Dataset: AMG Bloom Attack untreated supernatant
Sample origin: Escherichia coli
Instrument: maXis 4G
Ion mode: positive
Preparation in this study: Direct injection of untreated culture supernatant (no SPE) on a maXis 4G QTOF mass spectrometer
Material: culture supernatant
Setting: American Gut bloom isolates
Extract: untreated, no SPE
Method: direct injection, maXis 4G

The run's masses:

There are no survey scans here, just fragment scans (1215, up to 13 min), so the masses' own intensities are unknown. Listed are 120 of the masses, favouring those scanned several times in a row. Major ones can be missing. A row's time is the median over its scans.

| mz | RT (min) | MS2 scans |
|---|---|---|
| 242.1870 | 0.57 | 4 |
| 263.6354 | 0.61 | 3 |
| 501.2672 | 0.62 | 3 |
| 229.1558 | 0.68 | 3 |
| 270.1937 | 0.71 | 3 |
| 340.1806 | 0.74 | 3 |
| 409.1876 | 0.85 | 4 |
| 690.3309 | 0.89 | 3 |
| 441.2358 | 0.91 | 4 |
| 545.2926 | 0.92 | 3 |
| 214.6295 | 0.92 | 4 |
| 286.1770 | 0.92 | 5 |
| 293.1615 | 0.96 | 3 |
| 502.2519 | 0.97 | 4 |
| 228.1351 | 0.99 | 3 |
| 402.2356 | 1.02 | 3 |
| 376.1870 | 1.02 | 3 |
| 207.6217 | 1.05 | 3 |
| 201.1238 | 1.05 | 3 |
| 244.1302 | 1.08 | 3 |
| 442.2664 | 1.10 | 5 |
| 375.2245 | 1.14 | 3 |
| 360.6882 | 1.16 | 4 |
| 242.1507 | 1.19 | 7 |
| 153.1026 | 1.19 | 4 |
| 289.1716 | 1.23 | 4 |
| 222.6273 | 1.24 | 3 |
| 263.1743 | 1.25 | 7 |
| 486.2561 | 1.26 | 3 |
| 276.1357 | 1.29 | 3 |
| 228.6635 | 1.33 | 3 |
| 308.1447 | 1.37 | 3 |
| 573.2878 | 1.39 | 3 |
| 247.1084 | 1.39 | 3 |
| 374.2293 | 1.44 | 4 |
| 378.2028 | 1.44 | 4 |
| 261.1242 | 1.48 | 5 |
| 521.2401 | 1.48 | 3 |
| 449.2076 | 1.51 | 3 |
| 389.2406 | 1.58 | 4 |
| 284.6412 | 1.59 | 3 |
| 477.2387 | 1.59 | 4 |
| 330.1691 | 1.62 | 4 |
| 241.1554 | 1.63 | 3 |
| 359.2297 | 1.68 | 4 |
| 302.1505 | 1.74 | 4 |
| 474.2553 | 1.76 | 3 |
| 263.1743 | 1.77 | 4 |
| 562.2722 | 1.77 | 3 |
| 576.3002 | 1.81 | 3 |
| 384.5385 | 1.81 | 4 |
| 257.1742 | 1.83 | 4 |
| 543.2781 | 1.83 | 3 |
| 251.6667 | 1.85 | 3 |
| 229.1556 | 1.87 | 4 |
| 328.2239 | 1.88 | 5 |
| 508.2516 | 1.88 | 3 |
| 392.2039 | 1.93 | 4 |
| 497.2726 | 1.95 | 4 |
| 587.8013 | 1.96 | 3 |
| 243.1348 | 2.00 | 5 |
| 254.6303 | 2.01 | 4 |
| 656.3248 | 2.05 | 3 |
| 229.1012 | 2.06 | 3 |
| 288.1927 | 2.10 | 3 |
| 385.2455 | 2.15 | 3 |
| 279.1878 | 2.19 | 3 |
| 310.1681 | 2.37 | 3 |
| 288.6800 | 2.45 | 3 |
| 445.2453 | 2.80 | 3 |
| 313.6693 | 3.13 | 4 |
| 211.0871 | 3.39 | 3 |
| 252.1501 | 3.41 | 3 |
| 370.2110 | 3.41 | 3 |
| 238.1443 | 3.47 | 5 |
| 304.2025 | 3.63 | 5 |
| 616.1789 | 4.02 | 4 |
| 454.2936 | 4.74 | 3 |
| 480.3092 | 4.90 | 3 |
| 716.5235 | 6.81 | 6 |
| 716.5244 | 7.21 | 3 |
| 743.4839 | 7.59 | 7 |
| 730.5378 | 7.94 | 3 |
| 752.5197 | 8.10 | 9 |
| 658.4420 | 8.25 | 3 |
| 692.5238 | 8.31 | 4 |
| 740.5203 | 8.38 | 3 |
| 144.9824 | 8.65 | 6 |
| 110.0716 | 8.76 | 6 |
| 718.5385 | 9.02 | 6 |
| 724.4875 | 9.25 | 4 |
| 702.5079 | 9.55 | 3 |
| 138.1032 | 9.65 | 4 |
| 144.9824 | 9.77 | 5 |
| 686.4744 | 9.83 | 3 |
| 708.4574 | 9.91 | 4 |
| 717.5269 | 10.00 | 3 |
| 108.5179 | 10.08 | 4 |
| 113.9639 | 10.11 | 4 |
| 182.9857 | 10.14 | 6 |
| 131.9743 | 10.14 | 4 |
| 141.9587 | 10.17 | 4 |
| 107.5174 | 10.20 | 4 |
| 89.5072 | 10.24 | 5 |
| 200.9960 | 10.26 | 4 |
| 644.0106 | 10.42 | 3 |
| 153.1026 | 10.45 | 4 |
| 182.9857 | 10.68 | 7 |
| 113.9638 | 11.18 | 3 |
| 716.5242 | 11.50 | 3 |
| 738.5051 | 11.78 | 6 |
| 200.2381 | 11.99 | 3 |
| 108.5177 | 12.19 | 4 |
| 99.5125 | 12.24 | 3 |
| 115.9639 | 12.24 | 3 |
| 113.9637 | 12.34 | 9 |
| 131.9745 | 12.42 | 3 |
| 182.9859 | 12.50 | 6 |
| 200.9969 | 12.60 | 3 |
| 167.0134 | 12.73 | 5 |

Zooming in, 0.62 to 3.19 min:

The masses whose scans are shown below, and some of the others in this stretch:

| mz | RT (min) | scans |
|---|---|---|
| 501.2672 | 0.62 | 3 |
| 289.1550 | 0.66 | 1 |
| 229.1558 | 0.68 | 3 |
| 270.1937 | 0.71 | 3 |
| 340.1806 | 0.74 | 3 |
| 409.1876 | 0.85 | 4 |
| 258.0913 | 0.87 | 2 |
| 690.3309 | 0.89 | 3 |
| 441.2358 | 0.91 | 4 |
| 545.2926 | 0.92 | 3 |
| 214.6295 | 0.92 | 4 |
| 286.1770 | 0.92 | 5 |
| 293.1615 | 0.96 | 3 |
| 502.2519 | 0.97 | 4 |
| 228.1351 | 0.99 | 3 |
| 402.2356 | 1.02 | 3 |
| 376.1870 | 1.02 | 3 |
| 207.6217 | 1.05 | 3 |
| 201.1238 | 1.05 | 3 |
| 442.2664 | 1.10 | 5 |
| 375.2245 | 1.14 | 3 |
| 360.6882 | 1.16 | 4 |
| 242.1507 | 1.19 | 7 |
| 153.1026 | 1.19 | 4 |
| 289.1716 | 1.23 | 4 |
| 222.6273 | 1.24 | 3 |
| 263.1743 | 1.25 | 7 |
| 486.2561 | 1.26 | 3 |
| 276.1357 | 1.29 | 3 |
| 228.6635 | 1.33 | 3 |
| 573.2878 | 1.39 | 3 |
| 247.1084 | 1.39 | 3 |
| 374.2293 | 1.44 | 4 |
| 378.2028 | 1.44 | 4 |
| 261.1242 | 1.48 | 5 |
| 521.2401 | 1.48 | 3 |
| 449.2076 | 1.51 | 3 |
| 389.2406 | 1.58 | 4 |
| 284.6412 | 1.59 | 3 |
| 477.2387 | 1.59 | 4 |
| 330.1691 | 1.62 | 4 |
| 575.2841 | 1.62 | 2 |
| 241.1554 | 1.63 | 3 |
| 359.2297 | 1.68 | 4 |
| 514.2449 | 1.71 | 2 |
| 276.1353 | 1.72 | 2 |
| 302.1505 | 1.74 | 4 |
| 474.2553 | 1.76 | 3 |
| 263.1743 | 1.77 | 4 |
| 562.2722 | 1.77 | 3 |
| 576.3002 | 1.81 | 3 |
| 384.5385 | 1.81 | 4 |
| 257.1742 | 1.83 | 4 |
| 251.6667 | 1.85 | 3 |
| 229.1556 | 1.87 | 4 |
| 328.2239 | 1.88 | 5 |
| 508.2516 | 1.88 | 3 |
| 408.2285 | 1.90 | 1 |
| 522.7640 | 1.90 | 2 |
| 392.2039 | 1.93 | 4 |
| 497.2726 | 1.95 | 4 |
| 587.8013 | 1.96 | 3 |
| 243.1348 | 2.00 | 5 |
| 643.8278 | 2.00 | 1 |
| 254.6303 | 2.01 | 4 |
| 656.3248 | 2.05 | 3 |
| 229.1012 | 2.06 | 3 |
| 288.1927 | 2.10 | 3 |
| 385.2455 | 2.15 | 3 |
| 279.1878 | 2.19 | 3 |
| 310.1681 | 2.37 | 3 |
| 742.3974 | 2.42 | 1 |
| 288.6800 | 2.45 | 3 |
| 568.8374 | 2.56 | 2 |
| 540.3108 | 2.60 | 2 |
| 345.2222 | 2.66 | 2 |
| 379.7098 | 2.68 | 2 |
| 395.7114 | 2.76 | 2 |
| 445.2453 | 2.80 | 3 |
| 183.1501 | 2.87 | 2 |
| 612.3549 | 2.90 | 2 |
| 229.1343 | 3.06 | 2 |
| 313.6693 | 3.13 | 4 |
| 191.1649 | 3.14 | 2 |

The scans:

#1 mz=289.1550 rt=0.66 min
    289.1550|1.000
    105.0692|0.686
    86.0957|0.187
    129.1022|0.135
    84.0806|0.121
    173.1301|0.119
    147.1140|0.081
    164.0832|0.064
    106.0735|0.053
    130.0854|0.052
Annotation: Best ion formula, uncertain: C16H21N2O3+. Estimated probability 0.76.
Annotated peaks:
- 289.1550 = precursor
- 130.0854 = C6H12NO2+
- 129.1022 = C6H13N2O+
- 105.0692 = C8H9+
- 86.0957 = C5H12N+
- 84.0806 = C5H10N+

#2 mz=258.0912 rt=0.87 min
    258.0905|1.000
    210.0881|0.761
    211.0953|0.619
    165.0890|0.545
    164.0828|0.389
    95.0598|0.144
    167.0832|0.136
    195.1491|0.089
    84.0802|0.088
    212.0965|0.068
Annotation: Tentative formulas, best first: C10H16N3O3S+ 0.56. The first would be C10H15N3O3S as [M+H]+. Under C10H16N3O3S+: peaks explained: 210.0881 C9H12N3O3+, 164.0828 C8H10N3O+, 95.0598 C5H7N2+, 84.0802 C5H10N+. Precursor loses CH4S to 210.0881.

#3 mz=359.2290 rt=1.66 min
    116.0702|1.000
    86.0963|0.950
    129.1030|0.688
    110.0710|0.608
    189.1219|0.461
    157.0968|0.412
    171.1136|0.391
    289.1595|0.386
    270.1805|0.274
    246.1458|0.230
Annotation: C16H31N4O5+; most likely C16H30N4O5 as [M+H]+. No structure assigned. This scan alone may not settle the call. Estimated probability 0.93.
Annotated peaks:
- 270.1805 = C13H24N3O3+ loss of C3H7NO2
- 246.1458 = C10H20N3O4+
- 171.1136 = C8H15N2O2+
- 157.0968 = C7H13N2O2+
- 129.1030 = C6H13N2O+
- 116.0702 = C5H10NO2+
- 110.0710 = C5H8N3+
- 86.0963 = C5H12N+

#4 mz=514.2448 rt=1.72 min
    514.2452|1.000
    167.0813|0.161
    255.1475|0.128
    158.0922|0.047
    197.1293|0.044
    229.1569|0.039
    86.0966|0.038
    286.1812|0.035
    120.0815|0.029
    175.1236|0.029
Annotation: C21H36N7O6S+; most likely C21H35N7O6S as [M+H]+. No structure assigned. Estimated probability 0.77.
Annotated peaks:
- 514.2452 = precursor
- 229.1569 = C14H19N3+•
- 197.1293 = C10H17N2O2+
- 175.1236 = C11H15N2+
- 167.0813 = C8H11N2O2+
- 158.0922 = C6H12N3O2+
- 120.0815 = C8H10N+
- 86.0966 = C5H12N+
Ranked candidates for C21H35N7O6S [M+H]+:
- 0.10 CSCCC(NC(=O)C1CCC(=O)N1)C(=O)N1CCCC1C(=O)NC(CCCNC(=N)N)C(=O)O (in silico)
- 0.90 not listed

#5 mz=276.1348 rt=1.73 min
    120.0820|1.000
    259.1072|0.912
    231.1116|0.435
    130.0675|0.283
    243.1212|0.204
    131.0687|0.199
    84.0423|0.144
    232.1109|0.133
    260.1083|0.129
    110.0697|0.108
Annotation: Composition C14H18N3O3+; not identified further. This scan alone may not settle the call.

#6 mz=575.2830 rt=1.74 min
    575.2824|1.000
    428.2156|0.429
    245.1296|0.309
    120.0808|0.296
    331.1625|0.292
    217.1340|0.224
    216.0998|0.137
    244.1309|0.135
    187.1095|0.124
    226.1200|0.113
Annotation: Likely NC(=O)CCC(NC(=O)C1CCCN1C(=O)C1CCCN1C(=O)C(N)Cc1ccccc1)C(=O)NC(CO)C(=O)O or a close isomer (C27H38N6O8, [M+H]+). Estimated probability 0.74. Class: Polypeptides.
Annotated peaks:
- 575.2824 = precursor
- 331.1625 = C13H23N4O6+
- 245.1296 = C14H17N2O2+
- 217.1340 = C13H17N2O+
- 187.1095 = C11H13N3+•
- 120.0808 = C8H10N+

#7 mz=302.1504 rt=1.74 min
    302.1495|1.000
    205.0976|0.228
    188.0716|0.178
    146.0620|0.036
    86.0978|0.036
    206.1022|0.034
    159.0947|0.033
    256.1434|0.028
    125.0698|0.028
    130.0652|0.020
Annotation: Tentatively prolyltryptophan, O=C(O)C(Cc1c[nH]c2ccccc12)NC(=O)C1CCCN1 or a related isomer (C16H19N3O3, [M+H]+). Estimated probability 0.66.
Annotated peaks:
- 302.1495 = precursor
- 256.1434 = C15H18N3O+ loss of CH2O2
- 205.0976 = C11H13N2O2+ loss of C5H7NO
- 188.0716 = C11H10NO2+
- 130.0652 = C9H8N+

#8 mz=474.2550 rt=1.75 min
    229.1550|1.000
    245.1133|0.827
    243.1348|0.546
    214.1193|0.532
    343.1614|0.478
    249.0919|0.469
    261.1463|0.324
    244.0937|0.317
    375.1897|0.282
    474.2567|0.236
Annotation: C20H36N5O8+; most likely C20H35N5O8 as [M+H]+. No structure assigned. This scan alone may not settle the call. Estimated probability 0.92.
Annotated peaks:
- 474.2567 = precursor
- 343.1614 = C14H23N4O6+
- 261.1463 = C11H21N2O5+
- 249.0919 = C17H13O2+
- 245.1133 = C10H17N2O5+
- 244.0937 = C9H14N3O5+
- 243.1348 = C11H19N2O4+
- 229.1550 = C11H21N2O3+
- 214.1193 = C9H16N3O3+

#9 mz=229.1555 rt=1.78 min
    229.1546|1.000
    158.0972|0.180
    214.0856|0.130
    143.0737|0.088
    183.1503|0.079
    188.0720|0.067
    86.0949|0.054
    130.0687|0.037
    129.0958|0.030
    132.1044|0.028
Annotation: Best ion formula, uncertain: C11H21N2O3+. Possibly formed in the source.

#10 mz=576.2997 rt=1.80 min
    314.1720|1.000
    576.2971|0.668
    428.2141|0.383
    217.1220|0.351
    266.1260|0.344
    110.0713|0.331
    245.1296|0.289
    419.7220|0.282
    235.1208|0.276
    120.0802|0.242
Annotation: Fragments with one fitting formula: 120.0802 C8H10N+.

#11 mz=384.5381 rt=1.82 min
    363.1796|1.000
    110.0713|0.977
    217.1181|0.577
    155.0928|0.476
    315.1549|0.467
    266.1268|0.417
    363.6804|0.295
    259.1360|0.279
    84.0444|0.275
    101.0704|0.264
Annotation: Fragments with one fitting formula: 101.0704 C4H9N2O+, 84.0444 C4H6NO+.

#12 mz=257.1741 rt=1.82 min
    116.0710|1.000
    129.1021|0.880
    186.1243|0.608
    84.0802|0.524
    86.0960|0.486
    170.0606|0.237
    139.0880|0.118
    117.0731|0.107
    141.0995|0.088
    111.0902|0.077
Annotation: Fragments with one fitting formula: 86.0960 C5H12N+, 84.0802 C5H10N+.

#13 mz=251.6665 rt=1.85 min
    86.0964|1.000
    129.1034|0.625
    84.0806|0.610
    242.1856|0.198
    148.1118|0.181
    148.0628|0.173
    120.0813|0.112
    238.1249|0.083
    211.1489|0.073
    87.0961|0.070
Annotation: No confident match or formula.

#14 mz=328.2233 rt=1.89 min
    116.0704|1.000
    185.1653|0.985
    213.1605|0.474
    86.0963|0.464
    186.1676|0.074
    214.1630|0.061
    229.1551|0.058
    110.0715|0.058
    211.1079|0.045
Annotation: C16H30N3O4+; most likely C16H29N3O4 as [M+H]+. No structure assigned. Estimated probability 0.97.
Annotated peaks:
- 229.1551 = C11H21N2O3+ loss of C5H9NO
- 213.1605 = C11H21N2O2+
- 211.1079 = C10H15N2O3+
- 185.1653 = C10H21N2O+
- 116.0704 = C5H10NO2+
- 110.0715 = C5H8N3+
- 86.0963 = C5H12N+
Ranked candidates for C16H29N3O4 [M+H]+:
- 0.10 Ile-Val-Pro, CCC(C)C(N)C(=O)NC(C(=O)N1CCCC1C(=O)O)C(C)C
- 0.08 Val-Ile-Pro, CCC(C)C(NC(=O)C(N)C(C)C)C(=O)N1CCCC1C(=O)O
- 0.06 Leu-Val-Pro, CC(C)CC(N)C(=O)NC(C(=O)N1CCCC1C(=O)O)C(C)C
- 0.04 Val-Leu-Pro, CC(C)CC(NC(=O)C(N)C(C)C)C(=O)N1CCCC1C(=O)O
- 0.72 not listed

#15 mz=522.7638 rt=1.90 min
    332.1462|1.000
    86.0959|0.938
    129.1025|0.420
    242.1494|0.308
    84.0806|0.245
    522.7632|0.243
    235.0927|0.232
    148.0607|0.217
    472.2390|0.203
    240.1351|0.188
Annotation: Fragments with one fitting formula: 86.0959 C5H12N+, 84.0806 C5H10N+.

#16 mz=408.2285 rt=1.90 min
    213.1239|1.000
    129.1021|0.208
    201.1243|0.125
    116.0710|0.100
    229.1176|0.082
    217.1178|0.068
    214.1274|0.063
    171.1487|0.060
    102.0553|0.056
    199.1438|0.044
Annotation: Fragments with one fitting formula: 116.0710 C5H10NO2+, 102.0553 C4H8NO2+.

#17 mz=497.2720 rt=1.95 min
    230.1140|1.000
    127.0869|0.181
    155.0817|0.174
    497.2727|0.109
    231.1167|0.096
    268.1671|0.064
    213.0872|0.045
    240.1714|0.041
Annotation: Tentatively CCC(C)C(NC(=O)C1CCCN1C(=O)CN)C(=O)N1CCCC1C(=O)NC(CC(N)=O)C(=O)O or a related isomer (C22H36N6O7, [M+H]+). Estimated probability 0.52. Class: Polypeptides.
Annotated peaks:
- 497.2727 = precursor
- 240.1714 = C12H22N3O2+
- 230.1140 = C9H16N3O4+
- 155.0817 = C7H11N2O2+
- 127.0869 = C6H11N2O+

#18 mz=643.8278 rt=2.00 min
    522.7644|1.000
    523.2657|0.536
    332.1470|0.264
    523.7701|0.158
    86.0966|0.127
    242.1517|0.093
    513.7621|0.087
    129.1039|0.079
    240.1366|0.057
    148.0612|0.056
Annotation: Fragments with one fitting formula: 86.0966 C5H12N+.

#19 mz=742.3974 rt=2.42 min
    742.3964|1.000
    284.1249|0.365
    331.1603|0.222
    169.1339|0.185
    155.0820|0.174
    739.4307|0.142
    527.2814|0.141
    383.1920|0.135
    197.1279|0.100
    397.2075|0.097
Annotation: C33H56N7O12+; most likely C33H55N7O12 as [M+H]+. No structure assigned. Estimated probability 0.89.
Annotated peaks:
- 742.3964 = precursor
- 197.1279 = C10H17N2O2+
- 169.1339 = C9H17N2O+
- 155.0820 = C7H11N2O2+
Ranked candidates for C33H55N7O12 [M+H]+:
- 0.54 CCC(C)C(NC(=O)C(CCC(=O)O)NC(=O)CNC(=O)C1CCCN1C(=O)C(N)C(C)C)C(=O)NC(C(=O)NC(CCC(=O)O)C(=O)O)C(C)C
- 0.03 CC(C)CC(NC(=O)C(CCC(=O)O)NC(=O)CNC(=O)C1CCCN1C(=O)C(N)C(C)C)C(=O)NC(C(=O)NC(CCC(=O)O)C(=O)O)C(C)C (in silico)
- 0.43 not listed

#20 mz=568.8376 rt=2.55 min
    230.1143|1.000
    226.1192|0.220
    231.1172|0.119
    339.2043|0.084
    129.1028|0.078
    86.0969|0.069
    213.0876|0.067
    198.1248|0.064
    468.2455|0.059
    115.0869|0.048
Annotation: Fragments with one fitting formula: 129.1028 C6H13N2O+, 86.0969 C5H12N+.

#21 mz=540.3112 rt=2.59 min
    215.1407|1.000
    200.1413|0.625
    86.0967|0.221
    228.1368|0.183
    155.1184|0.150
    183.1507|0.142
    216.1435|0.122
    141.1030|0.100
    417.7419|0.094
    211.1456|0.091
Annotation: Fragments with one fitting formula: 155.1184 C8H15N2O+, 141.1030 C7H13N2O+, 86.0967 C5H12N+.

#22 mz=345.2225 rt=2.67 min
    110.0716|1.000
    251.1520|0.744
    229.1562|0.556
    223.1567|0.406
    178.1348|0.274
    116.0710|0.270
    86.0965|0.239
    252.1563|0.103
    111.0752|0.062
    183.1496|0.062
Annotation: Fragments with one fitting formula: 116.0710 C5H10NO2+, 86.0965 C5H12N+.

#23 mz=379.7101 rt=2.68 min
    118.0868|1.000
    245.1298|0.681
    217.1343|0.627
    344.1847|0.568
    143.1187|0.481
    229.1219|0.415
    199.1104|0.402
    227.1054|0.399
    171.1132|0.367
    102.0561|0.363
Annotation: Fragments with one fitting formula: 143.1187 C7H15N2O+, 118.0868 C5H12NO2+, 102.0561 C4H8NO2+.

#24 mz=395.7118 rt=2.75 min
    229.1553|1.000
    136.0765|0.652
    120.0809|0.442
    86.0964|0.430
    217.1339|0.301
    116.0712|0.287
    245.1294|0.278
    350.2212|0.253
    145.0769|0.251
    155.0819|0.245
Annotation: Fragments with one fitting formula: 136.0765 C8H10NO+, 120.0809 C8H10N+, 116.0712 C5H10NO2+, 86.0964 C5H12N+.

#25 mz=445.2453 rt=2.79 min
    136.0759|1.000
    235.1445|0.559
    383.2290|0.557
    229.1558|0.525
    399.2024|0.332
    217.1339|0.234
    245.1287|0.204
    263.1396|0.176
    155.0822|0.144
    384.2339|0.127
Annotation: Precursor loses C2H6O to 399.2024.

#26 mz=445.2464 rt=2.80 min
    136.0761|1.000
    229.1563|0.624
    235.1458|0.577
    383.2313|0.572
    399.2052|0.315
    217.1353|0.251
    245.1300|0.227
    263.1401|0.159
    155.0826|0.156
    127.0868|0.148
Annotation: Precursor loses C2H6O to 399.2052. Fragments with one fitting formula: 136.0761 C8H10NO+.

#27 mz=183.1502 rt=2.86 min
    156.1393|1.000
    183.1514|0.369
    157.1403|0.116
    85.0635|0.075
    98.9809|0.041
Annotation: C10H19N2O+; most likely C10H18N2O as [M+H]+. No structure assigned. This scan alone may not settle the call. Estimated probability 0.92.
Annotated peaks:
- 183.1514 = precursor
- 156.1393 = C9H18NO+ loss of HCN

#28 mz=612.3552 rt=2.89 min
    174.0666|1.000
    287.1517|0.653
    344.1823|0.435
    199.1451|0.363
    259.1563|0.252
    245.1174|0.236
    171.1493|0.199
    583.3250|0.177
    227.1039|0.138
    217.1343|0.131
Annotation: No annotation.

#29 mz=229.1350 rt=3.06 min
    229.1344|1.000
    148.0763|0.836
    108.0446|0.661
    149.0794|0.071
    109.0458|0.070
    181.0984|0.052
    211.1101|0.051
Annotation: C14H17N2O+; most likely C14H16N2O as [M+H]+. No structure assigned. This scan alone may not settle the call. Estimated probability 0.84.
Annotated peaks:
- 229.1344 = precursor
- 148.0763 = C9H10NO+ loss of C5H7N
- 108.0446 = C6H6NO+

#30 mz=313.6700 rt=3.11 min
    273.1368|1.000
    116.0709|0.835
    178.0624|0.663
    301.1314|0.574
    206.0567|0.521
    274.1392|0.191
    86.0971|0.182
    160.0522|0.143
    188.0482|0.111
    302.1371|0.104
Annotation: Fragments with one fitting formula: 86.0971 C5H12N+.

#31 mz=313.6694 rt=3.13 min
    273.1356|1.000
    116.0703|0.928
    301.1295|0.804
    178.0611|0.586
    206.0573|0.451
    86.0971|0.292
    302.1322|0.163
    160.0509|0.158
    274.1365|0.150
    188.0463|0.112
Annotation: Fragments with one fitting formula: 86.0971 C5H12N+.

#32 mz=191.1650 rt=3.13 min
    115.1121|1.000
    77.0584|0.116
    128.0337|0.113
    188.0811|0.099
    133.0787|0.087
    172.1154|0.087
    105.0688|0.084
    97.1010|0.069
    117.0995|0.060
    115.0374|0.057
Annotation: C10H23O3+; most likely C10H22O3 as [M+H]+. No structure assigned. Estimated probability 0.81.
Annotated peaks:
- 115.1121 = C7H15O+ loss of C3H8O2
- 97.1010 = C7H13+
Ranked candidates for C10H22O3 [M+H]+:
- 0.12 1-(1-butoxypropan-2-yloxy)propan-2-ol, CCCCOCC(C)OCC(C)O
- 0.03 1-(2-methyl-1-propoxypropan-2-yl)oxypropan-2-ol, CCCOCC(C)(C)OCC(C)O
- 0.85 not listed

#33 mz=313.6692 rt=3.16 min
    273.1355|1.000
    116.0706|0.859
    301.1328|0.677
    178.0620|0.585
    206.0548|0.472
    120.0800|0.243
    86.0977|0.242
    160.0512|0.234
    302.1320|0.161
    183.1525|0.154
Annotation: No annotation.

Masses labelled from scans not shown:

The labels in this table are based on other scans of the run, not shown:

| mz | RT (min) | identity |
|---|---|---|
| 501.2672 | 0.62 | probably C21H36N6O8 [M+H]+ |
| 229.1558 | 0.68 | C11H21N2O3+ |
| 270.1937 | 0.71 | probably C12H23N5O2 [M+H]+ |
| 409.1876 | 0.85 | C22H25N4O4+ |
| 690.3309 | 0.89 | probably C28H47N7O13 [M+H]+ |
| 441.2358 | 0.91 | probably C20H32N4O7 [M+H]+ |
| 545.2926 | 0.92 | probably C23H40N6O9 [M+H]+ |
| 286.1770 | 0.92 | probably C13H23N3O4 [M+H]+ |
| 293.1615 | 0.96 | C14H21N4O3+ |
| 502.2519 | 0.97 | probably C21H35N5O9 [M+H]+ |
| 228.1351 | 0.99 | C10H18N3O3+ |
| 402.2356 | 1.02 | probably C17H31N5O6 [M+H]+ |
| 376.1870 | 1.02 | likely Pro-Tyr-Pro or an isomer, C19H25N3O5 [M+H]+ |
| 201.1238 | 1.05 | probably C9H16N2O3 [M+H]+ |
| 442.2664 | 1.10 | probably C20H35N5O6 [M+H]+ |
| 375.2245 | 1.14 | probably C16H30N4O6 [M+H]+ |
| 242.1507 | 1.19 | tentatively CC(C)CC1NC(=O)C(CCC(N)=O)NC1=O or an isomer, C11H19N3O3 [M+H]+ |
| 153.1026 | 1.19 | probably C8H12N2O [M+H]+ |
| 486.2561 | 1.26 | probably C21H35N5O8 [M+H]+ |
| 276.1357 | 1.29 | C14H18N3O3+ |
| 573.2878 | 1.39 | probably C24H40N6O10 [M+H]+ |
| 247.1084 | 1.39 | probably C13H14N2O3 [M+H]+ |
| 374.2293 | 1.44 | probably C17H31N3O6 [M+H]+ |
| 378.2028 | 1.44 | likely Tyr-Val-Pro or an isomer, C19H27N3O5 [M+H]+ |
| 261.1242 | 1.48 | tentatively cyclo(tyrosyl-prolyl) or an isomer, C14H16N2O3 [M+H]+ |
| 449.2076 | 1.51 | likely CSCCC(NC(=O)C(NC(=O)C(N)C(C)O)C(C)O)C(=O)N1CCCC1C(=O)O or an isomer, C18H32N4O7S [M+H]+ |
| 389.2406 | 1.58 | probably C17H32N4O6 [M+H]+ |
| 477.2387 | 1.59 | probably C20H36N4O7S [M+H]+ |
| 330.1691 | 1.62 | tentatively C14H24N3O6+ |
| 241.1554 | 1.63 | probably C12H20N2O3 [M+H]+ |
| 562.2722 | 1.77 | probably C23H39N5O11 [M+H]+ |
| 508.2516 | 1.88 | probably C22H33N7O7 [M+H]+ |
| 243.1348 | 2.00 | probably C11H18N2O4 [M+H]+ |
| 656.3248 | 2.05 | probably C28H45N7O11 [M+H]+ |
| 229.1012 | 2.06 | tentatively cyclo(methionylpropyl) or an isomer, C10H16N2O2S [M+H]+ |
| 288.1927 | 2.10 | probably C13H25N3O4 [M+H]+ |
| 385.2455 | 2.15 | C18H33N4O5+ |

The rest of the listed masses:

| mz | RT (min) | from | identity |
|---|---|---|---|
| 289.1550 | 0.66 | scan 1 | tentatively C16H21N2O3+ |
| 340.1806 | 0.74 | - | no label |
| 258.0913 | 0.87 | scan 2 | no label |
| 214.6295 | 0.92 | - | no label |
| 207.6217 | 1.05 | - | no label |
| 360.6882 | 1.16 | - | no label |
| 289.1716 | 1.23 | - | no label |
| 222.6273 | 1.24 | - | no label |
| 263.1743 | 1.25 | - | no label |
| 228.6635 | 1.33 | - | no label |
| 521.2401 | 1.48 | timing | probably [2M+H]+ of the molecule that gives 261.1242 (tentatively cyclo(tyrosyl-prolyl) or an isomer) |
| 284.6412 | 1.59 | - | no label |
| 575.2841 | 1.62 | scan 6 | likely NC(=O)CCC(NC(=O)C1CCCN1C(=O)C1CCCN1C(=O)C(N)Cc1ccccc1)C(=O)NC(CO)C(=O)O or an isomer, C27H38N6O8 [M+H]+ |
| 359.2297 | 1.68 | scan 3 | probably C16H30N4O5 [M+H]+ |
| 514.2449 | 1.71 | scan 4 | probably C21H35N7O6S [M+H]+ |
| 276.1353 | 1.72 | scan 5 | probably C14H18N3O3+ |
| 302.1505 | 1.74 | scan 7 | tentatively prolyltryptophan or an isomer, C16H19N3O3 [M+H]+ |
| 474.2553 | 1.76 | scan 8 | probably C20H35N5O8 [M+H]+ |
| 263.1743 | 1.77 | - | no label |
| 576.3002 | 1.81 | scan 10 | no label |
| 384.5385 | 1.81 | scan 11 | no label |
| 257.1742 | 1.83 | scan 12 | no label |
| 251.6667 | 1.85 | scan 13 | no label |
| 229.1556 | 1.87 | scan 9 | tentatively C11H21N2O3+ |
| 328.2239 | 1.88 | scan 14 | probably C16H29N3O4 [M+H]+ |
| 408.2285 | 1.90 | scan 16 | no label |
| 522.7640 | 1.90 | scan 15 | no label |
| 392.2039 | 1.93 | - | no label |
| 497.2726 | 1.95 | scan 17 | tentatively CCC(C)C(NC(=O)C1CCCN1C(=O)CN)C(=O)N1CCCC1C(=O)NC(CC(N)=O)C(=O)O or an isomer, C22H36N6O7 [M+H]+ |
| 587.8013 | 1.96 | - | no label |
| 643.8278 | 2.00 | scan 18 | no label |
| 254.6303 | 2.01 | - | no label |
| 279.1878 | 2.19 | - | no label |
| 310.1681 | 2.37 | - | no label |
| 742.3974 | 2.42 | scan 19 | probably C33H55N7O12 [M+H]+ |
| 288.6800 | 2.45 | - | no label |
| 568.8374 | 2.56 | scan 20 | no label |
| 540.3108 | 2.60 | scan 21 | no label |
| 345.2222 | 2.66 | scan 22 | no label |
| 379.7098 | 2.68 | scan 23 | no label |
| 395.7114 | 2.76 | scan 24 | no label |
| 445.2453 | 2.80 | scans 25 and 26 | no label |
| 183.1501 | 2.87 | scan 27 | probably C10H18N2O [M+H]+ |
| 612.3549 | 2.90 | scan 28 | no label |
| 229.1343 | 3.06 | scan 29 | probably C14H16N2O [M+H]+ |
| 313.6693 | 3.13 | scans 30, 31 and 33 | no label |
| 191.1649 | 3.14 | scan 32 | probably C10H22O3 [M+H]+ |

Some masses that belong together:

- At 1.48 min, 2 masses probably come from one molecule, tentatively cyclo(tyrosyl-prolyl) or an isomer (C14H16N2O3): 261.1242 [M+H]+ and 521.2401 [2M+H]+.